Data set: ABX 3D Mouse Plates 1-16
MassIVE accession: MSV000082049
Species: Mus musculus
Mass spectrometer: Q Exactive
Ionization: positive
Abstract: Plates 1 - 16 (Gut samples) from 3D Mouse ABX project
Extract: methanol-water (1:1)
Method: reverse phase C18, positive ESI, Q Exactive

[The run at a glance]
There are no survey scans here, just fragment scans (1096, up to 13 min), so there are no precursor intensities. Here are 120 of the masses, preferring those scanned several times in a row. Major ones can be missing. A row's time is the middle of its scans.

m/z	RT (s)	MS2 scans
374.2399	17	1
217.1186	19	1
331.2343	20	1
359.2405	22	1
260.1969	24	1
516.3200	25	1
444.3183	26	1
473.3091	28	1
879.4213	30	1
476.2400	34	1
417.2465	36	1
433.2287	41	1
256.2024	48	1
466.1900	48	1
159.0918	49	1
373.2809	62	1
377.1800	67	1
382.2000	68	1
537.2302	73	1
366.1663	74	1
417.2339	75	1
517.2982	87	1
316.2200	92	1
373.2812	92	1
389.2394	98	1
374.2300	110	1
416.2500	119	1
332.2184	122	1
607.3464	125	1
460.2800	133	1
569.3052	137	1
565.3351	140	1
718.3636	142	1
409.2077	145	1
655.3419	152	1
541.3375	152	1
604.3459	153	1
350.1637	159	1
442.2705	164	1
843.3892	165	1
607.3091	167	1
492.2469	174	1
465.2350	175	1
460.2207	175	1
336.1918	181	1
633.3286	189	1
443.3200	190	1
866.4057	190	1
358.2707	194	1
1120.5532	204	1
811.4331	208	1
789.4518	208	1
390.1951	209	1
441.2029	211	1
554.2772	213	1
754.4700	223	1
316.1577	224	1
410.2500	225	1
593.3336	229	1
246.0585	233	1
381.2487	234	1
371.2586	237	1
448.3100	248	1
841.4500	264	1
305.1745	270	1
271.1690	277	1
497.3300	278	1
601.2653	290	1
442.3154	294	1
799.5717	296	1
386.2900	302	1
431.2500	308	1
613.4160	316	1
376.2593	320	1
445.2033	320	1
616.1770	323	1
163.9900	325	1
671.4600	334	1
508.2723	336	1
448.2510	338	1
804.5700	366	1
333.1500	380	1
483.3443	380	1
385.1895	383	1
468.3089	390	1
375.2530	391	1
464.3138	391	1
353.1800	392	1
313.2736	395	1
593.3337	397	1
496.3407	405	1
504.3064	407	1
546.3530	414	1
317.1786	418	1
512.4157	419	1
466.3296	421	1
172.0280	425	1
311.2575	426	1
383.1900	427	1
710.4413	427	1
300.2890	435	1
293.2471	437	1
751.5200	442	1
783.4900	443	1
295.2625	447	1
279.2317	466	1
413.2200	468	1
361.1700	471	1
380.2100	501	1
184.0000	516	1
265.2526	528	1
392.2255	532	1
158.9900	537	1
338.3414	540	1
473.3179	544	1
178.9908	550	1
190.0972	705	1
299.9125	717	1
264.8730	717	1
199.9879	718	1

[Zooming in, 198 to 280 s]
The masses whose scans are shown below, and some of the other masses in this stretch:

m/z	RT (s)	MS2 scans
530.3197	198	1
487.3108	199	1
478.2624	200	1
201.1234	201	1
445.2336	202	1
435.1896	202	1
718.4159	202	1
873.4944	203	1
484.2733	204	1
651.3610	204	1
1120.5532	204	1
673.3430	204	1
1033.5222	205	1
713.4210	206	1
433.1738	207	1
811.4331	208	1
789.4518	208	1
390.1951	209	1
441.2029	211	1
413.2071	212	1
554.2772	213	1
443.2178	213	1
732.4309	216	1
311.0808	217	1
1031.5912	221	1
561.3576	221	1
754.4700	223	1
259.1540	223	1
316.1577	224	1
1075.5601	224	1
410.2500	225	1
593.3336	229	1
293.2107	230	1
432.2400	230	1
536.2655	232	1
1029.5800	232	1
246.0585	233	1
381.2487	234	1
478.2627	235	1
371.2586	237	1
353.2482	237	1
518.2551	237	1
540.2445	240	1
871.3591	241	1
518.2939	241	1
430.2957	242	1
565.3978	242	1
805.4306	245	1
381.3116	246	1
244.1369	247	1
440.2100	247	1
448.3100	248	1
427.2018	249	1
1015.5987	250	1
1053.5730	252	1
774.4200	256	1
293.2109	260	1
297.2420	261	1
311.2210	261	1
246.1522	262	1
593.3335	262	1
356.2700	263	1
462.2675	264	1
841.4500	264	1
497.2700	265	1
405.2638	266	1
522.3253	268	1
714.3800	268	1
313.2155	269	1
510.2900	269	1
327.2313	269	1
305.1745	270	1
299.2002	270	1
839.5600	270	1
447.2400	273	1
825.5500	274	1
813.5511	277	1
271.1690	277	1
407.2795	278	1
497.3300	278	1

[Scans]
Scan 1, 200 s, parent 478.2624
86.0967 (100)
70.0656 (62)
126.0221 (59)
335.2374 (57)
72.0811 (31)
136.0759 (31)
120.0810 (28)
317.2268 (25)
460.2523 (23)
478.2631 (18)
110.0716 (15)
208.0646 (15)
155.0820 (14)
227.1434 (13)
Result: Composition C26H40NO5S+; not identified further. Class: Steroids and steroid derivatives. A better scan would help confirm this.
Peak formulas, by exact mass:
- 70.0656 C4H8N+
- 72.0811 C4H10N+
- 86.0967 C5H12N+
- 120.0810 C8H10N+
- 126.0221 C2H8NO3S+
- 136.0759 C8H10NO+
- 208.0646 C7H14NO4S+
- 227.1434 C16H19O+
- 317.2268 C24H29+
- 335.2374 C24H31O+
- 460.2523 C26H38NO4S+ loss of H2O
- 478.2631 precursor
Structure candidates for C26H43NO7S [M+H-2H2O]+, most likely first:
- 7-oxo-taurodeoxycholate, CC(CCC(=O)NCCS(=O)(=O)O)C1CCC2C3C(=O)CC4CC(O)CCC4(C)C3CC(O)C12C: 10%
- not listed: 90%

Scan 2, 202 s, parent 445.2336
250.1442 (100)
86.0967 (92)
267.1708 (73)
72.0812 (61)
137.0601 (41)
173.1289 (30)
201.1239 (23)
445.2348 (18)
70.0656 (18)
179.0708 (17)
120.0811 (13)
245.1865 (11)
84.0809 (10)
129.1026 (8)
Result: [M+H]+ of C24H32N2O6; best candidate, uncertain: JBIR-94, COc1cc(CCC(=O)NCCCCNC(=O)CCc2ccc(O)c(OC)c2)ccc1O. Class: Phenols.
Peak formulas, by exact mass:
- 70.0656 C4H8N+
- 72.0812 C4H10N+
- 84.0809 C5H10N+
- 86.0967 C5H12N+
- 120.0811 C8H10N+
- 129.1026 C6H13N2O+
- 137.0601 C8H9O2+
- 173.1289 C8H17N2O2+
- 179.0708 C10H11O3+
- 201.1239 C9H17N2O3+
- 245.1865 C12H25N2O3+
- 250.1442 C14H20NO3+
- 267.1708 C14H23N2O3+
- 445.2348 precursor
Structure candidates for C24H32N2O6 [M+H]+, most likely first:
- JBIR-94, COc1cc(CCC(=O)NCCCCNC(=O)CCc2ccc(O)c(OC)c2)ccc1O: 62%
- COc1ccc(CCC(=O)NCCCCNC(=O)CCc2ccc(OC)c(O)c2)cc1O (in silico): 3%
- not listed: 35%

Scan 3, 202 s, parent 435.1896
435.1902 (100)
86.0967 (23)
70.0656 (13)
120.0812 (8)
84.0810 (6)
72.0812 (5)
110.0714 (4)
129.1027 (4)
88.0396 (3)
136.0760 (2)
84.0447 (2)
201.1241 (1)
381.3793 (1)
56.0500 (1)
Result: Tentative composition C23H28N2NaO5+. Another ion of the same compound would help confirm this.
Peak formulas, by exact mass:
- 70.0656 C4H8N+
- 72.0812 C4H10N+
- 84.0447 C4H6NO+
- 84.0810 C5H10N+
- 86.0967 C5H12N+
- 88.0396 C3H6NO2+
- 120.0812 C8H10N+
- 129.1027 C6H13N2O+
- 136.0760 C8H10NO+
- 201.1241 C9H17N2O3+
- 435.1902 precursor

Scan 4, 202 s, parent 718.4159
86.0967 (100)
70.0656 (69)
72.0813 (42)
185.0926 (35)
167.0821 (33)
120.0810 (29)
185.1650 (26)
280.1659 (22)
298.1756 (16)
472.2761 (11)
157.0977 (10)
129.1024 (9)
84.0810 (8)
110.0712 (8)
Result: Likely formula C35H55N7O9 ([M+H]+, ion C35H56N7O9+).
Peak formulas, by exact mass:
- 70.0656 C4H8N+
- 72.0813 C4H10N+
- 84.0810 C5H10N+
- 86.0967 C5H12N+
- 110.0712 C5H8N3+
- 120.0810 C8H10N+
- 129.1024 C6H13N2O+
- 157.0977 C7H13N2O2+
- 167.0821 C8H11N2O2+
- 185.0926 C8H13N2O3+
- 185.1650 C10H21N2O+
- 280.1659 C14H22N3O3+
- 472.2761 C21H38N5O7+

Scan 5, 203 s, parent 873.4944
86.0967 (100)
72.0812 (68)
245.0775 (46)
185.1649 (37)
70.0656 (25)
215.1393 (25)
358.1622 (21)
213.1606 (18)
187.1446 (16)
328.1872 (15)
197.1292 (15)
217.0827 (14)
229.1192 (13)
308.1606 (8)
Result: Tentative composition C39H69N8O14+.
Peak formulas, by exact mass:
- 70.0656 C4H8N+
- 72.0812 C4H10N+
- 86.0967 C5H12N+
- 185.1649 C10H21N2O+
- 187.1446 C9H19N2O2+
- 197.1292 C10H17N2O2+
- 213.1606 C11H21N2O2+
- 215.1393 C10H19N2O3+
- 245.0775 C9H13N2O6+
- 308.1606 C15H22N3O4+

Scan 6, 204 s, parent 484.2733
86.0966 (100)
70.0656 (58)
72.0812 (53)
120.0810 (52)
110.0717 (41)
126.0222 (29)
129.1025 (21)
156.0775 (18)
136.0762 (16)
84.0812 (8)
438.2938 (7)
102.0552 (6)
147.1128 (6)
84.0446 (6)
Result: Tentative composition C25H42NO6S+. Class: Steroids and steroid derivatives. A better scan would help confirm this.
Peak formulas, by exact mass:
- 70.0656 C4H8N+
- 72.0812 C4H10N+
- 84.0446 C4H6NO+
- 84.0812 C5H10N+
- 86.0966 C5H12N+
- 102.0552 C4H8NO2+
- 120.0810 C8H10N+
- 126.0222 C2H8NO3S+
- 136.0762 C8H10NO+

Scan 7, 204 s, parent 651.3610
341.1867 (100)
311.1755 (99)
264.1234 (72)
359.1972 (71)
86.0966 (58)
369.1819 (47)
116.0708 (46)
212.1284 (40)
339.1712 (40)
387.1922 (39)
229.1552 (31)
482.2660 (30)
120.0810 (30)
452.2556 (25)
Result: Tentative composition C32H51N4O10+.
Peak formulas, by exact mass:
- 86.0966 C5H12N+
- 116.0708 C5H10NO2+
- 120.0810 C8H10N+
- 212.1284 C11H18NO3+
- 229.1552 C11H21N2O3+
- 264.1234 C14H18NO4+
- 311.1755 C19H23N2O2+
- 339.1712 C20H23N2O3+
- 341.1867 C20H25N2O3+
- 359.1972 C20H27N2O4+
- 369.1819 C21H25N2O4+
- 387.1922 C21H27N2O5+
- 452.2556 C28H36O5+•
- 482.2660 C29H38O6+•

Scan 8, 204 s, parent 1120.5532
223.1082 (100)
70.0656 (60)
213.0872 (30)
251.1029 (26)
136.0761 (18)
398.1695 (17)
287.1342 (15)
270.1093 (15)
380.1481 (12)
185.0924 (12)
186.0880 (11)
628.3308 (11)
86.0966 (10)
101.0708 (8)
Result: Low-mass fragments fit 136.0761 C8H10NO+, 101.0708 C4H9N2O+, 86.0966 C5H12N+, 70.0656 C4H8N+. Often a marker: 136.0761 (tyrosine immonium), 70.0656 (proline immonium); isomers are possible. Formula: undetermined. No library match.

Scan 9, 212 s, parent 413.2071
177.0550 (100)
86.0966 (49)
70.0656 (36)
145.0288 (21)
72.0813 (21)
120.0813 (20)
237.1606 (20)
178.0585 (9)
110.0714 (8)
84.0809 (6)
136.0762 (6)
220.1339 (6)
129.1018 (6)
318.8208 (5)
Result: Likely formula C23H28N2O5 ([M+H]+, ion C23H29N2O5+). Class: Cinnamic acids and derivatives.
Peak formulas, by exact mass:
- 70.0656 C4H8N+
- 72.0813 C4H10N+
- 84.0809 C5H10N+
- 86.0966 C5H12N+
- 120.0813 C8H10N+
- 129.1018 C6H13N2O+
- 136.0762 C8H10NO+
- 145.0288 C9H5O2+
- 177.0550 C10H9O3+
- 220.1339 C13H18NO2+
- 237.1606 C13H21N2O2+
Structure candidates for C23H28N2O5 [M+H]+, most likely first:
- COc1cc(C=CC(=O)NCCCCNC(=O)CCc2ccc(O)cc2)ccc1O (in silico): 16%
- COc1cc(C=CC(=O)N(CCCCN)C(=O)CCc2ccc(O)cc2)ccc1O (in silico): 4%
- not listed: 80%

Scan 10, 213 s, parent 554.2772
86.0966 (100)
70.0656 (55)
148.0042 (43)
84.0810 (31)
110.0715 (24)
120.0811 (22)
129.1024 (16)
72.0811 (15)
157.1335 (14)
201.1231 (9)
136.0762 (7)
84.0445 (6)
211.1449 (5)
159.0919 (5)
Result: Tentative composition C26H45NNaO8S+. Class: Steroids and steroid derivatives.
Peak formulas, by exact mass:
- 70.0656 C4H8N+
- 72.0811 C4H10N+
- 84.0445 C4H6NO+
- 84.0810 C5H10N+
- 86.0966 C5H12N+
- 120.0811 C8H10N+
- 136.0762 C8H10NO+
- 148.0042 C2H7NNaO3S+
Structure candidates for C26H45NO8S [M+Na]+, most likely first:
- CC(CCC(=O)NCCS(=O)(=O)O)C1CCC2C3C(O)CC4C(O)C(O)CCC4(C)C3CC(O)C12C: 5%
- CC(CCC(=O)NCCS(=O)(=O)O)C1CCC2(O)C3C(O)CC4CC(O)CC(O)C4(C)C3CCC12C: 4%
- CC(CCC(=O)NCCS(=O)(=O)O)C1CCC2C3C(O)C(O)C4CC(O)CCC4(C)C3CC(O)C12C (in silico): 3%
- not listed: 88%

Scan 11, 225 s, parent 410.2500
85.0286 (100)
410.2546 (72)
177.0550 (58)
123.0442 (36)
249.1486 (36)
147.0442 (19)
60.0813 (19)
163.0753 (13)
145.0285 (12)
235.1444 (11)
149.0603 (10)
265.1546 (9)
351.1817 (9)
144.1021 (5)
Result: Low-mass fragments fit 123.0442 C7H7O2+, 85.0286 C4H5O2+, 60.0813 C3H10N+. Often a marker: 85.0286 (the acylcarnitine marker); isomers are possible. Formula: undetermined. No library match.

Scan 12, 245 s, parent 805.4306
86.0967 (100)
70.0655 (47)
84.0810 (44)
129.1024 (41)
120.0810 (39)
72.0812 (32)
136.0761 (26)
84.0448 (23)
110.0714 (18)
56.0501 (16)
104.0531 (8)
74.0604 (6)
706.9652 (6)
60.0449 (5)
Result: Low-mass fragments fit 136.0761 C8H10NO+, 129.1024 C6H13N2O+, 120.0810 C8H10N+, 110.0714 C5H8N3+, 86.0967 C5H12N+, 84.0810 C5H10N+, 84.0448 C4H6NO+, 74.0604 C3H8NO+, 72.0812 C4H10N+, 70.0655 C4H8N+, 60.0449 C2H6NO+, 56.0501 C3H6N+. Often a marker: 136.0761 (tyrosine immonium), 120.0810 (phenylalanine immonium), 110.0714 (histidine immonium); isomers are possible. Formula: undetermined. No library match.

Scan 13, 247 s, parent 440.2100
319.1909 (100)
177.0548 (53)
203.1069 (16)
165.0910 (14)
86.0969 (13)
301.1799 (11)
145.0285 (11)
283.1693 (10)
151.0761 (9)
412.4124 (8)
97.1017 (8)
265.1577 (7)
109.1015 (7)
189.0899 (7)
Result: Tentative composition C22H34NO6S+.
Peak formulas, by exact mass:
- 86.0969 C5H12N+
- 97.1017 C7H13+
- 109.1015 C8H13+
- 145.0285 C9H5O2+
- 151.0761 C9H11O2+
- 165.0910 C10H13O2+
- 177.0548 C10H9O3+
- 203.1069 C13H15O2+
- 283.1693 C19H23O2+
- 301.1799 C19H25O3+
- 319.1909 C19H27O4+

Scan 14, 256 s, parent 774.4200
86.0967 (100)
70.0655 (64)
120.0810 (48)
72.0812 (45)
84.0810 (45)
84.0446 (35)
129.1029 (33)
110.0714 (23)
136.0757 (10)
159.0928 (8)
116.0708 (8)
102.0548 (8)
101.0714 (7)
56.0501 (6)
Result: Low-mass fragments fit 136.0757 C8H10NO+, 129.1029 C6H13N2O+, 120.0810 C8H10N+, 116.0708 C5H10NO2+, 110.0714 C5H8N3+, 102.0548 C4H8NO2+, 101.0714 C4H9N2O+, 86.0967 C5H12N+, 84.0810 C5H10N+, 84.0446 C4H6NO+, 72.0812 C4H10N+, 70.0655 C4H8N+, 56.0501 C3H6N+. Often a marker: 120.0810 (phenylalanine immonium), 110.0714 (histidine immonium), 86.0967 (leucine or isoleucine immonium); isomers are possible. Formula: undetermined. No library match.

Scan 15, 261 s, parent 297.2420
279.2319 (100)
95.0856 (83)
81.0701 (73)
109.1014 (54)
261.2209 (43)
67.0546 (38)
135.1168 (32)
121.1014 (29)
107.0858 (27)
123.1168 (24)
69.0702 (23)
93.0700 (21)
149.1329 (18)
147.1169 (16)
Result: Tentatively the lipid FA 18:1;O2 (C18H34O4, [M+H-H2O]+).
Peak formulas, by exact mass:
- 67.0546 C5H7+
- 69.0702 C5H9+
- 81.0701 C6H9+
- 93.0700 C7H9+
- 95.0856 C7H11+
- 107.0858 C8H11+
- 109.1014 C8H13+
- 121.1014 C9H13+
- 123.1168 C9H15+
- 135.1168 C10H15+
- 147.1169 C11H15+
- 149.1329 C11H17+
- 261.2209 C18H29O+ loss of 2 H2O
- 279.2319 C18H31O2+ loss of H2O

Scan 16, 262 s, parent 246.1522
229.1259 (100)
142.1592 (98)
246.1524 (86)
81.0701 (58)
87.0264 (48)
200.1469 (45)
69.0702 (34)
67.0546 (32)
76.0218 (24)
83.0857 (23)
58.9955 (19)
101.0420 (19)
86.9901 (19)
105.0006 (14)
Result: Likely 2-octyl-1,3-thiazolidine-4-carboxylic acid, CCCCCCCCC1NC(C(=O)O)CS1 (C12H23NO2S, [M+H]+). Class: Carboxylic acids and derivatives.
Peak formulas, by exact mass:
- 58.9955 C2H3S+
- 67.0546 C5H7+
- 69.0702 C5H9+
- 76.0218 C2H6NS+
- 81.0701 C6H9+
- 83.0857 C6H11+
- 86.9901 C3H3OS+
- 87.0264 C4H7S+
- 101.0420 C5H9S+
- 105.0006 C3H5O2S+
- 142.1592 C9H20N+
- 200.1469 C11H22NS+ loss of CH2O2
- 229.1259 C12H21O2S+ loss of NH3
- 246.1524 precursor
Structure candidates for C12H23NO2S [M+H]+, most likely first:
- 2-octyl-1,3-thiazolidine-4-carboxylic acid, CCCCCCCCC1NC(C(=O)O)CS1: 70%
- not listed: 30%

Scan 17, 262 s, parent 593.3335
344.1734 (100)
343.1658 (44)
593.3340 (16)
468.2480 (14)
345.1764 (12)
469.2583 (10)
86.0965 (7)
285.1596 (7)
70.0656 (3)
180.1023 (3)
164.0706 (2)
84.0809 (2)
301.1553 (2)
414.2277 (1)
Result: Likely formula C33H44N4O6 ([M+H]+, ion C33H45N4O6+).
Peak formulas, by exact mass:
- 86.0965 C5H12N+
- 285.1596 C17H21N2O2+
- 343.1658 C19H23N2O4+
- 344.1734 C19H24N2O4+•
- 469.2583 C28H37O6+
- 593.3340 precursor
Structure candidates for C33H44N4O6 [M+H]+, most likely first:
- CCC1=C(C)C(Cc2[nH]c(C=C3N=C(CC4NC(=O)C(C)C4CC)C(C)=C3CCC(=O)O)c(CCC(=O)O)c2C)NC1=O (in silico): 16%
- not listed: 84%

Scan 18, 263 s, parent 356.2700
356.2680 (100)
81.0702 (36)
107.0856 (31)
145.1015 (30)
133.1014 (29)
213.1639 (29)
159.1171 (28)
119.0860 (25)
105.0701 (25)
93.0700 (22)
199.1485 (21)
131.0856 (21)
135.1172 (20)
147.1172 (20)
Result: Formula candidates: C22H34N3O+ 0.57. The first would be C22H33N3O as [M+H]+. Under C22H34N3O+: assigned product ions: 213.1639 C16H21+, 199.1485 C15H19+, 159.1171 C12H15+, 147.1172 C11H15+, 145.1015 C11H13+, 135.1172 C10H15+, 133.1014 C10H13+, 131.0856 C10H11+, 119.0860 C9H11+, 107.0856 C8H11+, 105.0701 C8H9+, 93.0700 C7H9+, 81.0702 C6H9+. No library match.

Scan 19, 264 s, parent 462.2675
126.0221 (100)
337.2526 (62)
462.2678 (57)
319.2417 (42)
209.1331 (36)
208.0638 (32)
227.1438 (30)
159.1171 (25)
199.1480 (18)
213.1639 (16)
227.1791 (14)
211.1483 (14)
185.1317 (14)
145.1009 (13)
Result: Tentative composition C26H40NO4S+.
Peak formulas, by exact mass:
- 126.0221 C2H8NO3S+
- 145.1009 C11H13+
- 159.1171 C12H15+
- 199.1480 C15H19+
- 208.0638 C7H14NO4S+
- 209.1331 C16H17+
- 211.1483 C16H19+
- 213.1639 C16H21+
- 227.1438 C16H19O+
- 227.1791 C17H23+
- 319.2417 C24H31+
- 337.2526 C24H33O+
- 462.2678 precursor

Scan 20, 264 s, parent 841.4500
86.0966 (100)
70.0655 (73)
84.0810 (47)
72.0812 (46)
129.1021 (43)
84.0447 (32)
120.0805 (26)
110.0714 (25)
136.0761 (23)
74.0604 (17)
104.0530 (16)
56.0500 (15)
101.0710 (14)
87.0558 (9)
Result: Low-mass fragments fit 136.0761 C8H10NO+, 120.0805 C8H10N+, 110.0714 C5H8N3+, 101.0710 C4H9N2O+, 87.0558 C3H7N2O+, 86.0966 C5H12N+, 84.0810 C5H10N+, 84.0447 C4H6NO+, 74.0604 C3H8NO+, 72.0812 C4H10N+, 70.0655 C4H8N+, 56.0500 C3H6N+. Often a marker: 136.0761 (tyrosine immonium), 120.0805 (phenylalanine immonium), 110.0714 (histidine immonium); isomers are possible. Formula: undetermined. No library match.

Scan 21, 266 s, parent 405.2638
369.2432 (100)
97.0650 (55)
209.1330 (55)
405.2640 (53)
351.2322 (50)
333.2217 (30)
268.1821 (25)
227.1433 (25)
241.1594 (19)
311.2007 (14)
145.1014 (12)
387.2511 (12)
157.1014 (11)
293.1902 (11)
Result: [M+H]+ of C24H36O5; a weak lead is 7alpha,12alpha-dihydroxy-3-oxochol-4-en-24-oate, CC(CCC(=O)O)C1CCC2C3C(O)CC4=CC(=O)CCC4(C)C3CC(O)C12C or something close to it. Class: Steroids and steroid derivatives.
Peak formulas, by exact mass:
- 97.0650 C6H9O+
- 145.1014 C11H13+
- 157.1014 C12H13+
- 209.1330 C16H17+
- 227.1433 C16H19O+
- 241.1594 C17H21O+
- 268.1821 C19H24O+•
- 293.1902 C21H25O+
- 311.2007 C21H27O2+
- 333.2217 C24H29O+
- 351.2322 C24H31O2+ loss of 3 H2O
- 369.2432 C24H33O3+ loss of 2 H2O
- 405.2640 precursor
Structure candidates for C24H36O5 [M+H]+, most likely first:
- 7alpha,12alpha-dihydroxy-3-oxochol-4-en-24-oate, CC(CCC(=O)O)C1CCC2C3C(O)CC4=CC(=O)CCC4(C)C3CC(O)C12C: 36%
- 3alpha,12alpha-Dihydroxy-6-oxo-5beta-chol-7-en-24-oic Acid, CC(CCC(=O)O)C1CCC2C3=CC(=O)C4CC(O)CCC4(C)C3CC(O)C21C: 12%
- not listed: 52%

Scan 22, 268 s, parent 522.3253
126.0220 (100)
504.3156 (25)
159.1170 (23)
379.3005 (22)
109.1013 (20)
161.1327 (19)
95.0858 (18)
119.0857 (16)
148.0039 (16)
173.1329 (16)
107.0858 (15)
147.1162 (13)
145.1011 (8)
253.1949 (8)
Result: Level 3: related to the [M+H-2H2O]+ ion of (((3a,4b,7a)-3,4,7-trihydroxy-24-oxocholan-24-yl)amino)ethanesulfonic acid, CC(CCC(=O)NCCS(=O)(=O)O)C1CCC2C3C(O)CC4C(O)C(O)CCC4(C)C3CCC12C, with +C3H6 (+42.0470 Da). (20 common, 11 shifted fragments) Ion formula C29H48NO5S+. The scaffold is a hypothesis.
Peak formulas, by exact mass:
- 95.0858 C7H11+
- 107.0858 C8H11+
- 109.1013 C8H13+
- 119.0857 C9H11+
- 126.0220 C2H8NO3S+
- 145.1011 C11H13+
- 147.1162 C11H15+
- 159.1170 C12H15+
- 161.1327 C12H17+
- 173.1329 C13H17+
- 253.1949 C19H25+
- 379.3005 C27H39O+

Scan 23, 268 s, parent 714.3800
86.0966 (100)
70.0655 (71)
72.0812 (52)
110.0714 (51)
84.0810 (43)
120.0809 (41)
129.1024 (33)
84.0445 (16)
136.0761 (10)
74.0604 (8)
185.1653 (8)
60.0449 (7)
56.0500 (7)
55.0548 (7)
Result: Low-mass fragments fit 136.0761 C8H10NO+, 129.1024 C6H13N2O+, 120.0809 C8H10N+, 110.0714 C5H8N3+, 86.0966 C5H12N+, 84.0810 C5H10N+, 84.0445 C4H6NO+, 74.0604 C3H8NO+, 72.0812 C4H10N+, 70.0655 C4H8N+, 60.0449 C2H6NO+, 56.0500 C3H6N+, 55.0548 C4H7+. Often a marker: 120.0809 (phenylalanine immonium), 110.0714 (histidine immonium), 86.0966 (leucine or isoleucine immonium); isomers are possible. Formula: undetermined. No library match.

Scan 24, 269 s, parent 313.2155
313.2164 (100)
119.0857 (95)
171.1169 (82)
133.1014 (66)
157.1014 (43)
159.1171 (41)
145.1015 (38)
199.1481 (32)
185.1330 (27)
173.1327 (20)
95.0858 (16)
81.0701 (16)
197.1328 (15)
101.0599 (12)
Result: Tentative composition C21H29O2+.
Peak formulas, by exact mass:
- 81.0701 C6H9+
- 95.0858 C7H11+
- 101.0599 C5H9O2+
- 119.0857 C9H11+
- 133.1014 C10H13+
- 145.1015 C11H13+
- 157.1014 C12H13+
- 159.1171 C12H15+
- 171.1169 C13H15+
- 173.1327 C13H17+
- 185.1330 C14H17+
- 197.1328 C15H17+
- 199.1481 C15H19+
- 313.2164 precursor

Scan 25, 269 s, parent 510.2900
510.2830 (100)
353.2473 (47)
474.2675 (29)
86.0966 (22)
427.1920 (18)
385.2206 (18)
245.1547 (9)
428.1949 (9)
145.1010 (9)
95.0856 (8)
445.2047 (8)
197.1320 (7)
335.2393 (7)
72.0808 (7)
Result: Low-mass fragments fit 145.1010 C11H13+, 95.0856 C7H11+, 86.0966 C5H12N+, 72.0808 C4H10N+. Often a marker: 86.0966 (leucine or isoleucine immonium); isomers are possible. Formula: undetermined. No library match.

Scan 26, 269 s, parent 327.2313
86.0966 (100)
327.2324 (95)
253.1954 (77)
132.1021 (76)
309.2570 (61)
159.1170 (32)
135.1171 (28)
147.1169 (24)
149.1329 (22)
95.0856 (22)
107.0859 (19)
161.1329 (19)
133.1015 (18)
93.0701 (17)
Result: Low-mass fragments fit 161.1329 C12H17+, 159.1170 C12H15+, 149.1329 C11H17+, 147.1169 C11H15+, 135.1171 C10H15+, 133.1015 C10H13+, 107.0859 C8H11+, 95.0856 C7H11+, 93.0701 C7H9+, 86.0966 C5H12N+. Often a marker: 86.0966 (leucine or isoleucine immonium); isomers are possible. Formula: undetermined. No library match.

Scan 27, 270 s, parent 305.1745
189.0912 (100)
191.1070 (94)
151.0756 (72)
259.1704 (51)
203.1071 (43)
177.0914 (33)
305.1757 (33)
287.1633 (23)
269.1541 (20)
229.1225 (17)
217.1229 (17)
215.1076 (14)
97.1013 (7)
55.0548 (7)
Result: Tentative composition C18H25O4+.
Peak formulas, by exact mass:
- 55.0548 C4H7+
- 97.1013 C7H13+
- 151.0756 C9H11O2+
- 177.0914 C11H13O2+
- 189.0912 C12H13O2+
- 191.1070 C12H15O2+
- 203.1071 C13H15O2+
- 215.1076 C14H15O2+ loss of C4H10O2
- 217.1229 C14H17O2+ loss of C4H8O2
- 229.1225 C15H17O2+ loss of C3H8O2
- 259.1704 C17H23O2+ loss of CH2O2
- 269.1541 C18H21O2+ loss of 2 H2O
- 305.1757 precursor

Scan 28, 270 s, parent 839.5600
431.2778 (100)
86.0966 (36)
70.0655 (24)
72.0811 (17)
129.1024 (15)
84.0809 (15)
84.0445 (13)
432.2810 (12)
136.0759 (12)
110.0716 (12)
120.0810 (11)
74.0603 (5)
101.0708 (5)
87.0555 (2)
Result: Low-mass fragments fit 136.0759 C8H10NO+, 129.1024 C6H13N2O+, 120.0810 C8H10N+, 110.0716 C5H8N3+, 86.0966 C5H12N+, 84.0809 C5H10N+, 84.0445 C4H6NO+, 74.0603 C3H8NO+, 72.0811 C4H10N+, 70.0655 C4H8N+. Often a marker: 86.0966 (leucine or isoleucine immonium), 70.0655 (proline immonium); isomers are possible. Formula: undetermined. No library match.

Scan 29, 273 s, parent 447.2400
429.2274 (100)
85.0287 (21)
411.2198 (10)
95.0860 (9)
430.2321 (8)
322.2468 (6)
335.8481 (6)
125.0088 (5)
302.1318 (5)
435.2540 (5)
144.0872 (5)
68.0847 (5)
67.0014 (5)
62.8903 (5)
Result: Low-mass fragments fit 95.0860 C7H11+, 85.0287 C4H5O2+. Formula candidates: C26H31N4O3+ 0.14. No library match.

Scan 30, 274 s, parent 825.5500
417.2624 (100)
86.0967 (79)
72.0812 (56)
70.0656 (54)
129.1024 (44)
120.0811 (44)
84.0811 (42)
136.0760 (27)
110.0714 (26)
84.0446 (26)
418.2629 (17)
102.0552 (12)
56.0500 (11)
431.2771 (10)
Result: Low-mass fragments fit 136.0760 C8H10NO+, 129.1024 C6H13N2O+, 120.0811 C8H10N+, 110.0714 C5H8N3+, 102.0552 C4H8NO2+, 86.0967 C5H12N+, 84.0811 C5H10N+, 84.0446 C4H6NO+, 72.0812 C4H10N+, 70.0656 C4H8N+, 56.0500 C3H6N+. Often a marker: 136.0760 (tyrosine immonium), 120.0811 (phenylalanine immonium), 110.0714 (histidine immonium); isomers are possible. Formula: undetermined. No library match.

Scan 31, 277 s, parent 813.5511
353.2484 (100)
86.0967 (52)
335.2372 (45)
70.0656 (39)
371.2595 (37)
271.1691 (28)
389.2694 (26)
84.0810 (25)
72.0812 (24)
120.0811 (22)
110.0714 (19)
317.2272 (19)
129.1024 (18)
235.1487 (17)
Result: Low-mass fragments fit 129.1024 C6H13N2O+, 120.0811 C8H10N+, 110.0714 C5H8N3+, 86.0967 C5H12N+, 84.0810 C5H10N+, 72.0812 C4H10N+, 70.0656 C4H8N+. Often a marker: 120.0811 (phenylalanine immonium), 110.0714 (histidine immonium), 86.0967 (leucine or isoleucine immonium); isomers are possible. Formula: undetermined. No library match.

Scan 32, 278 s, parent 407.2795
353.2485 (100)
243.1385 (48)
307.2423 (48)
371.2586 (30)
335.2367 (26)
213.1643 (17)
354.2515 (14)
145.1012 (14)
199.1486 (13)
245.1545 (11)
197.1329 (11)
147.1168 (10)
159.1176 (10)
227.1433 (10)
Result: Neutral formula C24H38O5 ([M+H]+); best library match 3-alpha-7-beta-12-keto, SMILES CC(CCC(=O)O)C1CCC2C3C(O)CC4CC(O)CCC4(C)C3CC(=O)C12C.
Peak formulas, by exact mass:
- 145.1012 C11H13+
- 147.1168 C11H15+
- 159.1176 C12H15+
- 197.1329 C15H17+
- 199.1486 C15H19+
- 213.1643 C16H21+
- 245.1545 C16H21O2+
- 307.2423 C23H31+
- 335.2367 C24H31O+
- 353.2485 C24H33O2+ loss of 3 H2O
- 371.2586 C24H35O3+ loss of 2 H2O

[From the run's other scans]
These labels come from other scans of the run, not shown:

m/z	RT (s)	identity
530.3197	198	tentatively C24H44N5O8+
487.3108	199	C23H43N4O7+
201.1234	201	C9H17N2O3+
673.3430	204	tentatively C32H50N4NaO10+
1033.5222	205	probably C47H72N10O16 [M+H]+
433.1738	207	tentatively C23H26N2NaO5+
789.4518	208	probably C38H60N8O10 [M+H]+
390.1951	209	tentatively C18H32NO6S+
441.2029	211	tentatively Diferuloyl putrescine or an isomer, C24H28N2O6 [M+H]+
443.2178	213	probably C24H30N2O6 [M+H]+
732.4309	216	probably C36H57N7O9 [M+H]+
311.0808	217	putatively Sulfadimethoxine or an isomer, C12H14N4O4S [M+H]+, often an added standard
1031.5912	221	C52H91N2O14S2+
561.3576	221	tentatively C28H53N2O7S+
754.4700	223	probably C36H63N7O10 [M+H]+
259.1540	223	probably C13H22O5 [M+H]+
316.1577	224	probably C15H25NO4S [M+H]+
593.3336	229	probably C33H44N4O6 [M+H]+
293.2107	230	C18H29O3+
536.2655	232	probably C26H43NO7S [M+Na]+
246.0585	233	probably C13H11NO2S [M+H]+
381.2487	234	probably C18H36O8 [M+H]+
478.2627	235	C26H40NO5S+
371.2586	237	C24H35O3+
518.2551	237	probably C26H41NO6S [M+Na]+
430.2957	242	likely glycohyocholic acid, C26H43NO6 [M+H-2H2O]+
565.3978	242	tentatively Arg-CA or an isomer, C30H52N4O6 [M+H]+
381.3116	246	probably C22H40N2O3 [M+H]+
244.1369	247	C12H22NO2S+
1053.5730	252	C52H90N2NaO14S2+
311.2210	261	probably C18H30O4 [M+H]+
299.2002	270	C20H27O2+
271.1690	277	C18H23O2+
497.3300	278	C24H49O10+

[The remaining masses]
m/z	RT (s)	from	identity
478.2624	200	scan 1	probably C26H40NO5S+
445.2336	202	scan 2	tentatively JBIR-94, C24H32N2O6 [M+H]+
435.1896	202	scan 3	tentatively C23H28N2NaO5+
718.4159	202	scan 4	probably C35H55N7O9 [M+H]+
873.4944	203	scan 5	tentatively C39H69N8O14+
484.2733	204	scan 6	tentatively C25H42NO6S+
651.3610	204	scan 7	tentatively C32H51N4O10+
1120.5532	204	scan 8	no label
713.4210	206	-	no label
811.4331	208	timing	probably [M+Na]+ of the molecule that gives 789.4518 (C38H60N8O10)
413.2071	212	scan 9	probably C23H28N2O5 [M+H]+
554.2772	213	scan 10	tentatively C26H45NNaO8S+
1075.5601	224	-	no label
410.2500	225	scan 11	no label
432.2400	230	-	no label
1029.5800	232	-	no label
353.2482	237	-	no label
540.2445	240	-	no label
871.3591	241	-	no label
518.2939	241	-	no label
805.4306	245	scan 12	no label
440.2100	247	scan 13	tentatively C22H34NO6S+
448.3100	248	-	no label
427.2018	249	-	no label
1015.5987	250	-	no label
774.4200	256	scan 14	no label
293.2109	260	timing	probably [M+H-H2O]+ of the molecule that gives 311.2210 (C18H30O4)
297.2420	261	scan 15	tentatively FA 18:1;O2, C18H34O4 [M+H-H2O]+
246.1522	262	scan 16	likely 2-octyl-1,3-thiazolidine-4-carboxylic acid, C12H23NO2S [M+H]+
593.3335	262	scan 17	probably C33H44N4O6 [M+H]+
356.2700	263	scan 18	no label
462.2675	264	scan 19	tentatively C26H40NO4S+
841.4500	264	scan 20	no label
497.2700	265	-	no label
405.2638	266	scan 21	tentatively 7alpha,12alpha-dihydroxy-3-oxochol-4-en-24-oate or an isomer, C24H36O5 [M+H]+
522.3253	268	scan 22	C29H48NO5S+
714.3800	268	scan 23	no label
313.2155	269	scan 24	tentatively C21H29O2+
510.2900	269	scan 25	no label
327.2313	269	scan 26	no label
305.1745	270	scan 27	tentatively C18H25O4+
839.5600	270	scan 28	no label
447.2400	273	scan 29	no label
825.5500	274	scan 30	no label
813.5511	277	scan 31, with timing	probably [2M+H]+ of the molecule that gives 407.2795 (putatively 3-alpha-7-beta-12-keto)
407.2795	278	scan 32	putatively 3-alpha-7-beta-12-keto, C24H38O5 [M+H]+

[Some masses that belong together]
- At 208 s, 2 masses probably come from one molecule, C38H60N8O10: 789.4518 [M+H]+ and 811.4331 [M+Na]+.
- At 261 s, 2 masses probably come from one molecule, C18H30O4: 311.2210 [M+H]+ and 293.2109 [M+H-H2O]+.
- At 278 s, 2 masses probably come from one molecule, putatively 3-alpha-7-beta-12-keto (C24H38O5): 407.2795 [M+H]+ and 813.5511 [2M+H]+.